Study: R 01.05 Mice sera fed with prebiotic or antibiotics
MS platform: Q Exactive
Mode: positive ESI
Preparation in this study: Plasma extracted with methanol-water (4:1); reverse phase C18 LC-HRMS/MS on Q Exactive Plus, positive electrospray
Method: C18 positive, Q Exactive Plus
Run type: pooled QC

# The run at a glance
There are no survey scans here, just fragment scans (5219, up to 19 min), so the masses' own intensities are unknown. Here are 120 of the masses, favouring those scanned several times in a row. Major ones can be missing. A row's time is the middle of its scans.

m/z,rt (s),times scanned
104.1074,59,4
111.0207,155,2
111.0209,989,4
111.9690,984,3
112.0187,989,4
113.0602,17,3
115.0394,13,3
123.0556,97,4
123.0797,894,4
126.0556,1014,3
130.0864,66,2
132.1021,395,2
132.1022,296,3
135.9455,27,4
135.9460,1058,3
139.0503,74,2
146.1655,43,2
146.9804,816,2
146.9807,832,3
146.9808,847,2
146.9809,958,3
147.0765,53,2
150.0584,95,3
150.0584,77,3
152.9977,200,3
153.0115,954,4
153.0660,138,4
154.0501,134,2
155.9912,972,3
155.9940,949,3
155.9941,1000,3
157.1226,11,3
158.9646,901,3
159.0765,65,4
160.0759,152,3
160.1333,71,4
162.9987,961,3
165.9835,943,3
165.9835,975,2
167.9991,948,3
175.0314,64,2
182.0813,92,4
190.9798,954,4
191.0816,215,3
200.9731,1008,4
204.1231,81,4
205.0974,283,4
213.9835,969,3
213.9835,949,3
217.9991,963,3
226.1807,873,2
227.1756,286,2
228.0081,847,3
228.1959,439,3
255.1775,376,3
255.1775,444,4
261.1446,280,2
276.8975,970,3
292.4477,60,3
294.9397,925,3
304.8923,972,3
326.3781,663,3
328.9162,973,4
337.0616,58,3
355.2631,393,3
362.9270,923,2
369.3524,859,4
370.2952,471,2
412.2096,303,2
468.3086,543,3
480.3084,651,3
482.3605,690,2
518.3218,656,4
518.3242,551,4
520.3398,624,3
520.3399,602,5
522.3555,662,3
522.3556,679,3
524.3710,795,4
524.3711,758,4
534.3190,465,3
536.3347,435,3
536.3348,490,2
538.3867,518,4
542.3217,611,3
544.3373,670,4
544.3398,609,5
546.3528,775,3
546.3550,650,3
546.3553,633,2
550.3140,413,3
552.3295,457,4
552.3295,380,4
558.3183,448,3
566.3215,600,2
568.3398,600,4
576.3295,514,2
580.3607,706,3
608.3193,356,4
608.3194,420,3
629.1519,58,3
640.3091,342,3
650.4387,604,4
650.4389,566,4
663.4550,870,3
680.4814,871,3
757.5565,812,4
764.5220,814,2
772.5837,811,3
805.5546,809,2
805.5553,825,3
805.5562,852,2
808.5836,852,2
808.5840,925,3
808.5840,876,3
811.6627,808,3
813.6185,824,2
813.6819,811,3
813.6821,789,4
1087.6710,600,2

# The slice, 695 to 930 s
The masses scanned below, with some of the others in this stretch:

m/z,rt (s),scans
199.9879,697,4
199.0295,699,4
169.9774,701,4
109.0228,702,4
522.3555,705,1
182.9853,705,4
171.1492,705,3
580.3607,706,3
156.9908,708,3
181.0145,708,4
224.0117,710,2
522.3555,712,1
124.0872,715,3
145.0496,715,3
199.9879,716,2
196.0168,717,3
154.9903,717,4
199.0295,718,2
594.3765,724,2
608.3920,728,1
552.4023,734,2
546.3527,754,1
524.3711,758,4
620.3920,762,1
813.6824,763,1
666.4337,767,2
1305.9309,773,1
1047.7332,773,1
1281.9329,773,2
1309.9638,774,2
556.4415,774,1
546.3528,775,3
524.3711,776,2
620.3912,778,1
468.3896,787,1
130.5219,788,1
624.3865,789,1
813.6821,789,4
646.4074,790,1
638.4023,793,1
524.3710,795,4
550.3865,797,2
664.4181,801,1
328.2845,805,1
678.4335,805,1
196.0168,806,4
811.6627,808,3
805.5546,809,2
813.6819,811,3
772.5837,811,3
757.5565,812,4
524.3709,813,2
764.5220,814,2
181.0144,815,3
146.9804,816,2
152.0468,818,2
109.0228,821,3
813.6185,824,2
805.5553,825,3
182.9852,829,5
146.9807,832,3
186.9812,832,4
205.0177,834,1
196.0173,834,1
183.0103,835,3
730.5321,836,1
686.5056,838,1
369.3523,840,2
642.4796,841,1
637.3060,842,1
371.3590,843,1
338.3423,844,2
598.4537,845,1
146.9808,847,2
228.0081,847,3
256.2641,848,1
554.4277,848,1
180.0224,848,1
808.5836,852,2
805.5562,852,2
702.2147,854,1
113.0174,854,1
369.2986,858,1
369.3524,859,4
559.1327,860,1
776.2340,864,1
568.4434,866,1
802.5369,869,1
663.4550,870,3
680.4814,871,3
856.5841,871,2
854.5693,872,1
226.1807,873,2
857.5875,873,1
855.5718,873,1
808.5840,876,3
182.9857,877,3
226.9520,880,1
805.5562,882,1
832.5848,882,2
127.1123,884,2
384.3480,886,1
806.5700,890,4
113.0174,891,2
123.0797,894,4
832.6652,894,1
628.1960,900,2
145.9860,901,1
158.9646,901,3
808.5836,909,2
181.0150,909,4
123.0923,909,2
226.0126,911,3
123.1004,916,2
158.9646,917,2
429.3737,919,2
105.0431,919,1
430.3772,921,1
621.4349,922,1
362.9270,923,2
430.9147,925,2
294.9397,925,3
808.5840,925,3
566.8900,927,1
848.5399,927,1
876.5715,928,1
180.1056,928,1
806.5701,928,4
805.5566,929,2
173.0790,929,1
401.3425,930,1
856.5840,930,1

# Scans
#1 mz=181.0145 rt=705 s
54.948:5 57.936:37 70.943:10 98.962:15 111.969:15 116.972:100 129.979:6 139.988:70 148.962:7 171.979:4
Reads as inorganic or metal-containing ion.

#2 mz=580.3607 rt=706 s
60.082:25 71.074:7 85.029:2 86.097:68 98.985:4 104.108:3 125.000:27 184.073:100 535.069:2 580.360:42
Likely formula C28H54NO9P ([M+H]+, ion C28H55NO9P+).
Peaks:
m/z 60.082 C3H10N+
m/z 86.097 C5H12N+
m/z 125.000 C2H6O4P+
m/z 184.073 C5H15NO4P+
m/z 580.360 precursor

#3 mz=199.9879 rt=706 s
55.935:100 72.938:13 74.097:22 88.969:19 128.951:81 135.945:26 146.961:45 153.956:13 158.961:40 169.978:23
Reads as inorganic or metal-containing ion.

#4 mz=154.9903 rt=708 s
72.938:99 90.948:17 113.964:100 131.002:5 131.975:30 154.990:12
Reads as inorganic or metal-containing ion.

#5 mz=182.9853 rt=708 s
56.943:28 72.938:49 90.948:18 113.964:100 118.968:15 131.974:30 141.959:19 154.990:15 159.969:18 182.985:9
Reads as inorganic or metal-containing ion.

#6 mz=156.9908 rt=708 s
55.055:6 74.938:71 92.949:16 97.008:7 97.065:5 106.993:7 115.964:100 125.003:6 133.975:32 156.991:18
Reads as inorganic or metal-containing ion.

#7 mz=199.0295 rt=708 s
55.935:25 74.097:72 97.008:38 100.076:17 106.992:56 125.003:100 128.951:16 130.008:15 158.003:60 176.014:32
Unknown.

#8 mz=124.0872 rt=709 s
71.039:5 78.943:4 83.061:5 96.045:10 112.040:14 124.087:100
The ion is C6H10N3+. This scan alone may not settle the call.

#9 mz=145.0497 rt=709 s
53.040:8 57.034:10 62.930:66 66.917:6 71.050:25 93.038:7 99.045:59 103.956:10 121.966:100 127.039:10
The ion is C6H9O4+. Some main peaks are unassigned, so the spectrum may be mixed.

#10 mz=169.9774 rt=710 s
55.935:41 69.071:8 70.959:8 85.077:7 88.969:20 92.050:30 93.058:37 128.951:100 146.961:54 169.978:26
Reads as inorganic or metal-containing ion.

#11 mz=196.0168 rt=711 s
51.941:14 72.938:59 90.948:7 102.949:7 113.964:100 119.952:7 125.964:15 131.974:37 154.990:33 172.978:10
Reads as inorganic or metal-containing ion.

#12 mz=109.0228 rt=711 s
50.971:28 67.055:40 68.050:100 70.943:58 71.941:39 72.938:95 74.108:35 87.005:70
Reads as inorganic or metal-containing ion. This scan alone may not settle the call.

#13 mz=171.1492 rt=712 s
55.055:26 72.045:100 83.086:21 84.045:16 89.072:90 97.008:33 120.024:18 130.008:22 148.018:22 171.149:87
Likely formula C9H18N2O ([M+H]+, ion C9H19N2O+).
Possible structures for C9H18N2O [M+H]+ (probability):
3-Cyclohexyl-1,1-dimethylurea, CN(C)C(=O)NC1CCCCC1 0.49
not listed 0.51
Peaks:
m/z 55.055 C4H7+
m/z 72.045 C3H6NO+
m/z 83.086 C6H11+
m/z 84.045 C4H6NO+
m/z 89.072 C3H9N2O+
m/z 171.149 precursor

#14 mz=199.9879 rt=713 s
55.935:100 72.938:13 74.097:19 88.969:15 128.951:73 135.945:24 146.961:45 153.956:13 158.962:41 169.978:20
Reads as inorganic or metal-containing ion.

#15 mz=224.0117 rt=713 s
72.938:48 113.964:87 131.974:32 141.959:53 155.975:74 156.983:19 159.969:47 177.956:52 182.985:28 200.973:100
Reads as inorganic or metal-containing ion.

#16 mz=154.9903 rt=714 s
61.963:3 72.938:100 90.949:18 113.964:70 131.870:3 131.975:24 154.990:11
Reads as inorganic or metal-containing ion.

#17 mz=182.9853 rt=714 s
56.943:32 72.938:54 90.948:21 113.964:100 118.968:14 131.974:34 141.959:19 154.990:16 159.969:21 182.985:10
Reads as inorganic or metal-containing ion.

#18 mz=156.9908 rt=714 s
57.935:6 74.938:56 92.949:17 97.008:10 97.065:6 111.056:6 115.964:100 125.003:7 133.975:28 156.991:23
Reads as inorganic or metal-containing ion.

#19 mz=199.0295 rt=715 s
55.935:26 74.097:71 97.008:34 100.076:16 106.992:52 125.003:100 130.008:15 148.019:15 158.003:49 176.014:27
Unassigned.

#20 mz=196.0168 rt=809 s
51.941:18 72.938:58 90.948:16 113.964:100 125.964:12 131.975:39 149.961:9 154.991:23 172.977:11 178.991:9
Reads as inorganic or metal-containing ion.

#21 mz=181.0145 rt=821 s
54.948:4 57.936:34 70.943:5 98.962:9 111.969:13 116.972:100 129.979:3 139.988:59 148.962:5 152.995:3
Reads as inorganic or metal-containing ion.

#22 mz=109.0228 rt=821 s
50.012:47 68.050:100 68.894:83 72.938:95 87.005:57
Reads as inorganic or metal-containing ion. This scan alone may not settle the call.

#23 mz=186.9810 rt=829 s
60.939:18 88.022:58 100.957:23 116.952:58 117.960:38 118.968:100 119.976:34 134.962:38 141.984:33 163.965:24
Reads as inorganic or metal-containing ion.

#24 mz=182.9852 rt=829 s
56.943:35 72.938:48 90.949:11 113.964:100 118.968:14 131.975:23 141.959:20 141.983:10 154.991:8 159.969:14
Reads as inorganic or metal-containing ion.

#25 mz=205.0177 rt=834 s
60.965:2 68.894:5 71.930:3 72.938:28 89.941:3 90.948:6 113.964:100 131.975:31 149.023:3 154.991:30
Reads as inorganic or metal-containing ion.

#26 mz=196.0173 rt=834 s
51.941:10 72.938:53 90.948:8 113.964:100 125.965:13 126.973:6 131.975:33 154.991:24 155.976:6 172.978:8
Reads as inorganic or metal-containing ion.

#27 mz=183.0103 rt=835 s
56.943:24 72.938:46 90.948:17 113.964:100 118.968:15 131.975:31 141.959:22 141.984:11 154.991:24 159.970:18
Reads as inorganic or metal-containing ion.

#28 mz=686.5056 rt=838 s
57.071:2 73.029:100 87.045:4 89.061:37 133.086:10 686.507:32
Likely formula C34H68O12 ([M+NH4]+, ion C34H72NO12+). This scan alone may not settle the call.
Possible structures for C34H68O12 [M+NH4]+ (probability):
CCCCCCCCCCCCCOCCOCCOCCOCCOCCOCCOCCOCCOCCOCCC(=O)O 0.14
CCCCCCCCCCCCCOCCOCCOCCOCCOCCOCCOCCOCCOCCOCCOC=O (in silico) 0.10
not listed 0.76
Peaks:
m/z 73.029 C3H5O2+
m/z 87.045 C4H7O2+
m/z 89.061 C4H9O2+
m/z 133.086 C6H13O3+
m/z 686.507 precursor

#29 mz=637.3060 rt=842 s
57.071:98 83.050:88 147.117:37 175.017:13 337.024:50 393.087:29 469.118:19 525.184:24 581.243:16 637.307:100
Best ion formula, uncertain: C33H51O8P2+.
Possible structures for C33H50O8P2 [M+H]+ (probability):
CC(C)(C)c1ccc(OP2(=O)OCC3(CO2)COP(=O)(Oc2ccc(C(C)(C)C)cc2C(C)(C)C)OC3)c(C(C)(C)C)c1 0.49
not listed 0.51
Peaks:
m/z 57.071 C4H9+
m/z 83.050 C5H7O+
m/z 147.117 C11H15+
m/z 175.017 C6H8O4P+
m/z 337.024 C11H15O8P2+
m/z 393.087 C15H23O8P2+
m/z 469.118 C21H27O8P2+
m/z 525.184 C25H35O8P2+
m/z 581.243 C29H43O8P2+
m/z 637.307 precursor

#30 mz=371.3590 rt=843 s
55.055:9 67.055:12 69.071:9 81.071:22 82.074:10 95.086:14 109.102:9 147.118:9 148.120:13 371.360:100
Best ion formula, uncertain: C27H45+. The selected precursor is its M+2 isotope peak.

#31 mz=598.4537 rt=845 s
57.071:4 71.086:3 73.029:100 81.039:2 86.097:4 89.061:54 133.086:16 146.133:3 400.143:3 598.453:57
Best ion formula, uncertain: C30H64NO10+.
Possible structures for C30H60O10 [M+NH4]+ (probability):
CCCCCCCCCCCCCC(=O)OCCOCCOCCOCCOCCOCCOCCOCCO 0.17
CCCCCCCCCCCCOCCOCCOCCOCCOCCOCCOCCOCCOC(C)=O 0.03
not listed 0.80
Peaks:
m/z 57.071 C4H9+
m/z 73.029 C3H5O2+
m/z 89.061 C4H9O2+
m/z 133.086 C6H13O3+
m/z 598.453 precursor

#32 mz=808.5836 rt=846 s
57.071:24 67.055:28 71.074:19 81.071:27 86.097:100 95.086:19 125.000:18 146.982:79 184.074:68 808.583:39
Best ion formula, uncertain: C44H84NNaO8P+. Class: Glycerophospholipids.
Peaks:
m/z 57.071 C4H9+
m/z 67.055 C5H7+
m/z 81.071 C6H9+
m/z 86.097 C5H12N+
m/z 95.086 C7H11+
m/z 146.982 C2H5NaO4P+
m/z 808.583 precursor

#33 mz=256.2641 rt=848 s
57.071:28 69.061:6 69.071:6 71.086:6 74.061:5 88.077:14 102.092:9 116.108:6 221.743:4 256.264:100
[M+H]+ of C16H33NO; probably Palmitamide, CCCCCCCCCCCCCCCC(N)=O or a near isomer.
Peaks:
m/z 57.071 C4H9+
m/z 69.071 C5H9+
m/z 71.086 C5H11+
m/z 74.061 C3H8NO+
m/z 88.077 C4H10NO+
m/z 102.092 C5H12NO+
m/z 116.108 C6H14NO+
m/z 256.264 precursor

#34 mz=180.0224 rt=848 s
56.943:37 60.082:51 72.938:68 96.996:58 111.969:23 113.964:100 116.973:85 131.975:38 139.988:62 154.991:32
Reads as inorganic or metal-containing ion.

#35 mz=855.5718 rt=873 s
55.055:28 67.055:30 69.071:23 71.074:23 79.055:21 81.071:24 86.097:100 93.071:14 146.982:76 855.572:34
By mass alone: 93.071 C7H9+, 86.097 C5H12N+, 81.071 C6H9+, 79.055 C6H7+, 69.071 C5H9+, 67.055 C5H7+.

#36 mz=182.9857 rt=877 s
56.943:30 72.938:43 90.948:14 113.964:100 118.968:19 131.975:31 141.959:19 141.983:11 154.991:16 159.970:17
Reads as inorganic or metal-containing ion.

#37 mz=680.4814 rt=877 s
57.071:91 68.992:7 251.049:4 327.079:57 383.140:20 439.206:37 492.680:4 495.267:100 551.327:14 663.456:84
Likely Tris(2,4-di-tert-butylphenyl)phosphate, CC(C)(C)c1ccc(OP(=O)(Oc2ccc(C(C)(C)C)cc2C(C)(C)C)Oc2ccc(C(C)(C)C)cc2C(C)(C)C)c(C(C)(C)C)c1 (C42H63O4P, [M+NH4]+). Class: Organic phosphoric acids and derivatives.
Possible structures for C42H63O4P [M+NH4]+ (probability):
Tris(2,4-di-tert-butylphenyl)phosphate, CC(C)(C)c1ccc(OP(=O)(Oc2ccc(C(C)(C)C)cc2C(C)(C)C)Oc2ccc(C(C)(C)C)cc2C(C)(C)C)c(C(C)(C)C)c1 0.73
not listed 0.27
Peaks:
m/z 57.071 C4H9+ (piece *C(C)(C)C)
m/z 251.049 C12H12O4P+
m/z 327.079 C18H16O4P+
m/z 439.206 C26H32O4P+
m/z 495.267 C30H40O4P+
m/z 663.456 C42H64O4P+

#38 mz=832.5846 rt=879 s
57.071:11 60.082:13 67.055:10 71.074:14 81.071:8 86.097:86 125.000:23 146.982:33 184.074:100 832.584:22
Best ion formula, uncertain: C46H84NNaO8P+. Class: Glycerophospholipids.
Peaks:
m/z 57.071 C4H9+
m/z 60.082 C3H10N+
m/z 67.055 C5H7+
m/z 81.071 C6H9+
m/z 86.097 C5H12N+
m/z 146.982 C2H5NaO4P+
m/z 832.584 precursor

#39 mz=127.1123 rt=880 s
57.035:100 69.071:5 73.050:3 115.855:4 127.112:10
Best ion formula, uncertain: C8H15O+. This scan alone may not settle the call.
Peaks:
m/z 57.035 C3H5O+
m/z 69.071 C5H9+
m/z 127.112 precursor

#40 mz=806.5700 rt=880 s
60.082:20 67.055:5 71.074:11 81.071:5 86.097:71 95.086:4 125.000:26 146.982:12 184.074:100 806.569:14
Probably PC 38:6, C46H80NO8P, as [M+H]+.
Peaks:
m/z 60.082 C3H10N+
m/z 67.055 C5H7+
m/z 81.071 C6H9+
m/z 86.097 C5H12N+
m/z 95.086 C7H11+
m/z 125.000 C2H6O4P+
m/z 184.074 C5H15NO4P+
m/z 806.569 precursor

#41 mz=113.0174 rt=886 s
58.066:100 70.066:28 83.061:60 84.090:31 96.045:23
Unknown.

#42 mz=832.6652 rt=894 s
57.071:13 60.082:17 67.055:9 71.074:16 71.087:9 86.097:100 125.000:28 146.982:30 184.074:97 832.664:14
By mass alone: 86.097 C5H12N+, 71.087 C5H11+, 67.055 C5H7+, 57.071 C4H9+.

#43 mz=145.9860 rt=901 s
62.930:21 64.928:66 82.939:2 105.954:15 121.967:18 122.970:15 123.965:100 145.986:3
Reads as inorganic or metal-containing ion.

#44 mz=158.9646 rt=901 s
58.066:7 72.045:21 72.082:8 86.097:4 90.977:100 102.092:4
No confident match or formula.

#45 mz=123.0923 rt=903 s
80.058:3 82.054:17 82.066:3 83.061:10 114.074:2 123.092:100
By mass alone: 83.061 C4H7N2+, 82.066 C5H8N+.

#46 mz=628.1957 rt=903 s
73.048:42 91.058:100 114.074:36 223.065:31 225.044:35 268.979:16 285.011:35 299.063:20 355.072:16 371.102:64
Reads as siloxane background ion.

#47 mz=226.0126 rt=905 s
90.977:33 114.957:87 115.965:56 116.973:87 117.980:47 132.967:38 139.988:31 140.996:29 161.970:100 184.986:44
Reads as inorganic or metal-containing ion.

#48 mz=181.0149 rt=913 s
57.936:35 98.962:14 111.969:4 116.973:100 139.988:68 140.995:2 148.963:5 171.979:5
Reads as inorganic or metal-containing ion.

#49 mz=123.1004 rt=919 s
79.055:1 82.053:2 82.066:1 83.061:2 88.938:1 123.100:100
Not annotated.

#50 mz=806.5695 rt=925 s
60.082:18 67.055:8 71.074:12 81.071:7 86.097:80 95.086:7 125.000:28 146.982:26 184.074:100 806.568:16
Probably PC 38:6, C46H80NO8P, as [M+H]+.
Peaks:
m/z 60.082 C3H10N+
m/z 67.055 C5H7+
m/z 81.071 C6H9+
m/z 86.097 C5H12N+
m/z 95.086 C7H11+
m/z 125.000 C2H6O4P+
m/z 184.074 C5H15NO4P+
m/z 806.568 precursor

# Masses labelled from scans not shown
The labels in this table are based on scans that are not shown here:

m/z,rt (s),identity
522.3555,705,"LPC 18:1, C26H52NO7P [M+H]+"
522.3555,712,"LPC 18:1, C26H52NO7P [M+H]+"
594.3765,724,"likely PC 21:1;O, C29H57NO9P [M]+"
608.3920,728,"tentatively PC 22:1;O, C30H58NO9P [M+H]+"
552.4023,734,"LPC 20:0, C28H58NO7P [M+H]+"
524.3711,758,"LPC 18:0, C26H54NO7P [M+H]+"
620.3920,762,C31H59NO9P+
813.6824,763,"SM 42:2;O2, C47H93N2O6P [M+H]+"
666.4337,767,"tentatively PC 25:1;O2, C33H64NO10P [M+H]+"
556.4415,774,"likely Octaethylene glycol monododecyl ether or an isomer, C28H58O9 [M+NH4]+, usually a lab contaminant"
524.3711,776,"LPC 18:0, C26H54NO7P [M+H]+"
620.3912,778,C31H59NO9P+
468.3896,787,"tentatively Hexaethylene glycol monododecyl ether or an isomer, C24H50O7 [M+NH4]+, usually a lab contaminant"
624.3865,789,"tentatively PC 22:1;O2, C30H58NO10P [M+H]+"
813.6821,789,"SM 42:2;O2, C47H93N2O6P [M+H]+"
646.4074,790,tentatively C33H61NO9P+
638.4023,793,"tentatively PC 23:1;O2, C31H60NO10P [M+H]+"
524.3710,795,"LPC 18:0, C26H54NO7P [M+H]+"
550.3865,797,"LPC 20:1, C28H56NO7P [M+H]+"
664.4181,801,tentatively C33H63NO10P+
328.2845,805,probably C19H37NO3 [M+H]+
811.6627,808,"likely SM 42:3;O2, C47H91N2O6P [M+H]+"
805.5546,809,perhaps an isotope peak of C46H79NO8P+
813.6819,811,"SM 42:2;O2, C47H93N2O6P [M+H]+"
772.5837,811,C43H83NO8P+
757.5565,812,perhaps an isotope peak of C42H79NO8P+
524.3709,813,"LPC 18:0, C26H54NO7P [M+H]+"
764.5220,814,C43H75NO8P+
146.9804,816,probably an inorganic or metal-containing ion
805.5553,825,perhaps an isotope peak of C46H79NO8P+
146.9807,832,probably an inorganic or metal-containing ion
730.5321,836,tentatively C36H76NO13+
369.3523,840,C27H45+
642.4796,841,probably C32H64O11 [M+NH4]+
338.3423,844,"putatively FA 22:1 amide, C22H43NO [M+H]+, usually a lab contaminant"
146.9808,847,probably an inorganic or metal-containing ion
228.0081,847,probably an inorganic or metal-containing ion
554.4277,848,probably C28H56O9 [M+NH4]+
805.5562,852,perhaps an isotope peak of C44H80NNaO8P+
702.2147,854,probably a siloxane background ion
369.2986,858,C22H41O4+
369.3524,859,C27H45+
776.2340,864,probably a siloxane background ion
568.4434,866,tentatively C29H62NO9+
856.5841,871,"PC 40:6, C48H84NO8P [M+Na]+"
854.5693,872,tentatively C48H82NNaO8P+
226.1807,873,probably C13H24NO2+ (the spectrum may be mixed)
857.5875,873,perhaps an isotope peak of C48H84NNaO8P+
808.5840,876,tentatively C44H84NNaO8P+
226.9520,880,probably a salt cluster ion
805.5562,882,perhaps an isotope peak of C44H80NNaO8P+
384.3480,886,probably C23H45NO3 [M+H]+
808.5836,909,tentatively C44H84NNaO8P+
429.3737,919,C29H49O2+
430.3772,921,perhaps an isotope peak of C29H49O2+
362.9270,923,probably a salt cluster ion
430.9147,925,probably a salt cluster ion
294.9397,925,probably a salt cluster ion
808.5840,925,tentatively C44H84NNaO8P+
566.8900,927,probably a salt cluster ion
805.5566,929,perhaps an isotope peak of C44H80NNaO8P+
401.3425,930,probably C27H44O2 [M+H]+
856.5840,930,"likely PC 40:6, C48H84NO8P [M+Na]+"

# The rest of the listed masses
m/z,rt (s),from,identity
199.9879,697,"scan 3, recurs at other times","probably an inorganic or metal-containing ion (perhaps background, or a peak's tail)"
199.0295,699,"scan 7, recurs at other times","unknown (perhaps background, or a peak's tail)"
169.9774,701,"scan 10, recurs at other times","probably an inorganic or metal-containing ion (perhaps background, or a peak's tail)"
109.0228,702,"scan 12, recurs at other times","probably an inorganic or metal-containing ion (perhaps background, or a peak's tail)"
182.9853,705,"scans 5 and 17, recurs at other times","probably an inorganic or metal-containing ion (perhaps background, or a peak's tail)"
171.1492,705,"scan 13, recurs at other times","probably C9H18N2O [M+H]+ (perhaps background, or a peak's tail)"
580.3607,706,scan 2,probably C28H54NO9P [M+H]+
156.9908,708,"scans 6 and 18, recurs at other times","probably an inorganic or metal-containing ion (perhaps background, or a peak's tail)"
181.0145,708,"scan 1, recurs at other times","probably an inorganic or metal-containing ion (perhaps background, or a peak's tail)"
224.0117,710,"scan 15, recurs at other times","probably an inorganic or metal-containing ion (perhaps background, or a peak's tail)"
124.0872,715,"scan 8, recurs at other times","probably C6H10N3+ (perhaps background, or a peak's tail)"
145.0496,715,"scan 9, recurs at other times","probably C6H9O4+ (the spectrum may be mixed) (perhaps background, or a peak's tail)"
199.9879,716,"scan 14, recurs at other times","probably an inorganic or metal-containing ion (perhaps background, or a peak's tail)"
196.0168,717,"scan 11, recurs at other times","probably an inorganic or metal-containing ion (perhaps background, or a peak's tail)"
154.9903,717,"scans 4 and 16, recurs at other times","probably an inorganic or metal-containing ion (perhaps background, or a peak's tail)"
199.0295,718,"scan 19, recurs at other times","unknown (perhaps background, or a peak's tail)"
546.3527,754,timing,probably [M+Na]+ of the molecule that gives 524.3711 (LPC 18:0)
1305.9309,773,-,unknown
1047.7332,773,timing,probably [2M+H]+ of the molecule that gives 524.3711 (LPC 18:0)
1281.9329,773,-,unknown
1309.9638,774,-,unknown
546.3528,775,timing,probably [M+Na]+ of the molecule that gives 524.3711 (LPC 18:0)
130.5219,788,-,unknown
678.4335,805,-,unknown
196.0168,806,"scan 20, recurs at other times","probably an inorganic or metal-containing ion (perhaps background, or a peak's tail)"
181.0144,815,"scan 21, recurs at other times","probably an inorganic or metal-containing ion (perhaps background, or a peak's tail)"
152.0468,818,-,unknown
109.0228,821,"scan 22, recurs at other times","probably an inorganic or metal-containing ion (perhaps background, or a peak's tail)"
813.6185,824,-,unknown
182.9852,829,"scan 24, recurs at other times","probably an inorganic or metal-containing ion (perhaps background, or a peak's tail)"
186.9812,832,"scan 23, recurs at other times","probably an inorganic or metal-containing ion (perhaps background, or a peak's tail)"
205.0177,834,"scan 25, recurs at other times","probably an inorganic or metal-containing ion (perhaps background, or a peak's tail)"
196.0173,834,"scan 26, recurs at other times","probably an inorganic or metal-containing ion (perhaps background, or a peak's tail)"
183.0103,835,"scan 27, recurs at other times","probably an inorganic or metal-containing ion (perhaps background, or a peak's tail)"
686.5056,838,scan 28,probably C34H68O12 [M+NH4]+
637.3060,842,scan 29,tentatively C33H51O8P2+
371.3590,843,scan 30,perhaps an isotope peak of C27H45+
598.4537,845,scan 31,tentatively C30H64NO10+
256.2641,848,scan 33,"likely Palmitamide or an isomer, C16H33NO [M+H]+, usually a lab contaminant"
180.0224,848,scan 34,probably an inorganic or metal-containing ion
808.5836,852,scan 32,tentatively C44H84NNaO8P+
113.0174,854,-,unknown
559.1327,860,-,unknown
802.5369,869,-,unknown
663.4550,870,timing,"probably [M+H]+ of the molecule that gives 680.4814 (likely Tris(2,4-di-tert-butylphenyl)phosphate), usually a lab contaminant"
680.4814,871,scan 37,"likely Tris(2,4-di-tert-butylphenyl)phosphate, C42H63O4P [M+NH4]+, usually a lab contaminant"
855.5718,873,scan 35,unknown
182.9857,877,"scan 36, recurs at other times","probably an inorganic or metal-containing ion (perhaps background, or a peak's tail)"
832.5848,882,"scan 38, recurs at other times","tentatively C46H84NNaO8P+ (perhaps background, or a peak's tail)"
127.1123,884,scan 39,tentatively C8H15O+
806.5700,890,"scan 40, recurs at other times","likely PC 38:6, C46H80NO8P [M+H]+ (perhaps background, or a peak's tail)"
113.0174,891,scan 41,unknown
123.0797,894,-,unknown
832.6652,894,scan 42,unknown
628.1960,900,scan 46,probably a siloxane background ion
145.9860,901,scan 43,probably an inorganic or metal-containing ion
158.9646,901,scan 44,unknown
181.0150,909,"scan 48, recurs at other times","probably an inorganic or metal-containing ion (perhaps background, or a peak's tail)"
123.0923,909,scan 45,unknown
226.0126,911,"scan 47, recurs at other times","probably an inorganic or metal-containing ion (perhaps background, or a peak's tail)"
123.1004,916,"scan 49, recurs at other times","unknown (perhaps background, or a peak's tail)"
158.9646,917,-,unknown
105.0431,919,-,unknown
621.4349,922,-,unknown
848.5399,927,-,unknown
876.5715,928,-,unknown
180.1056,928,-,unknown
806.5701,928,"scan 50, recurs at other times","likely PC 38:6, C46H80NO8P [M+H]+ (perhaps background, or a peak's tail)"
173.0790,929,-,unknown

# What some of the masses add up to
- At 758 s, 2 masses probably come from one molecule, LPC 18:0 (C26H54NO7P): 524.3711 [M+H]+ and 546.3527 [M+Na]+.
- At 776 s, 3 masses probably come from one molecule, LPC 18:0 (C26H54NO7P): 524.3711 [M+H]+, 546.3528 [M+Na]+ and 1047.7332 [2M+H]+.
- At 871 s, 2 masses probably come from one molecule, likely Tris(2,4-di-tert-butylphenyl)phosphate (C42H63O4P), usually a lab contaminant: 680.4814 [M+NH4]+ and 663.4550 [M+H]+.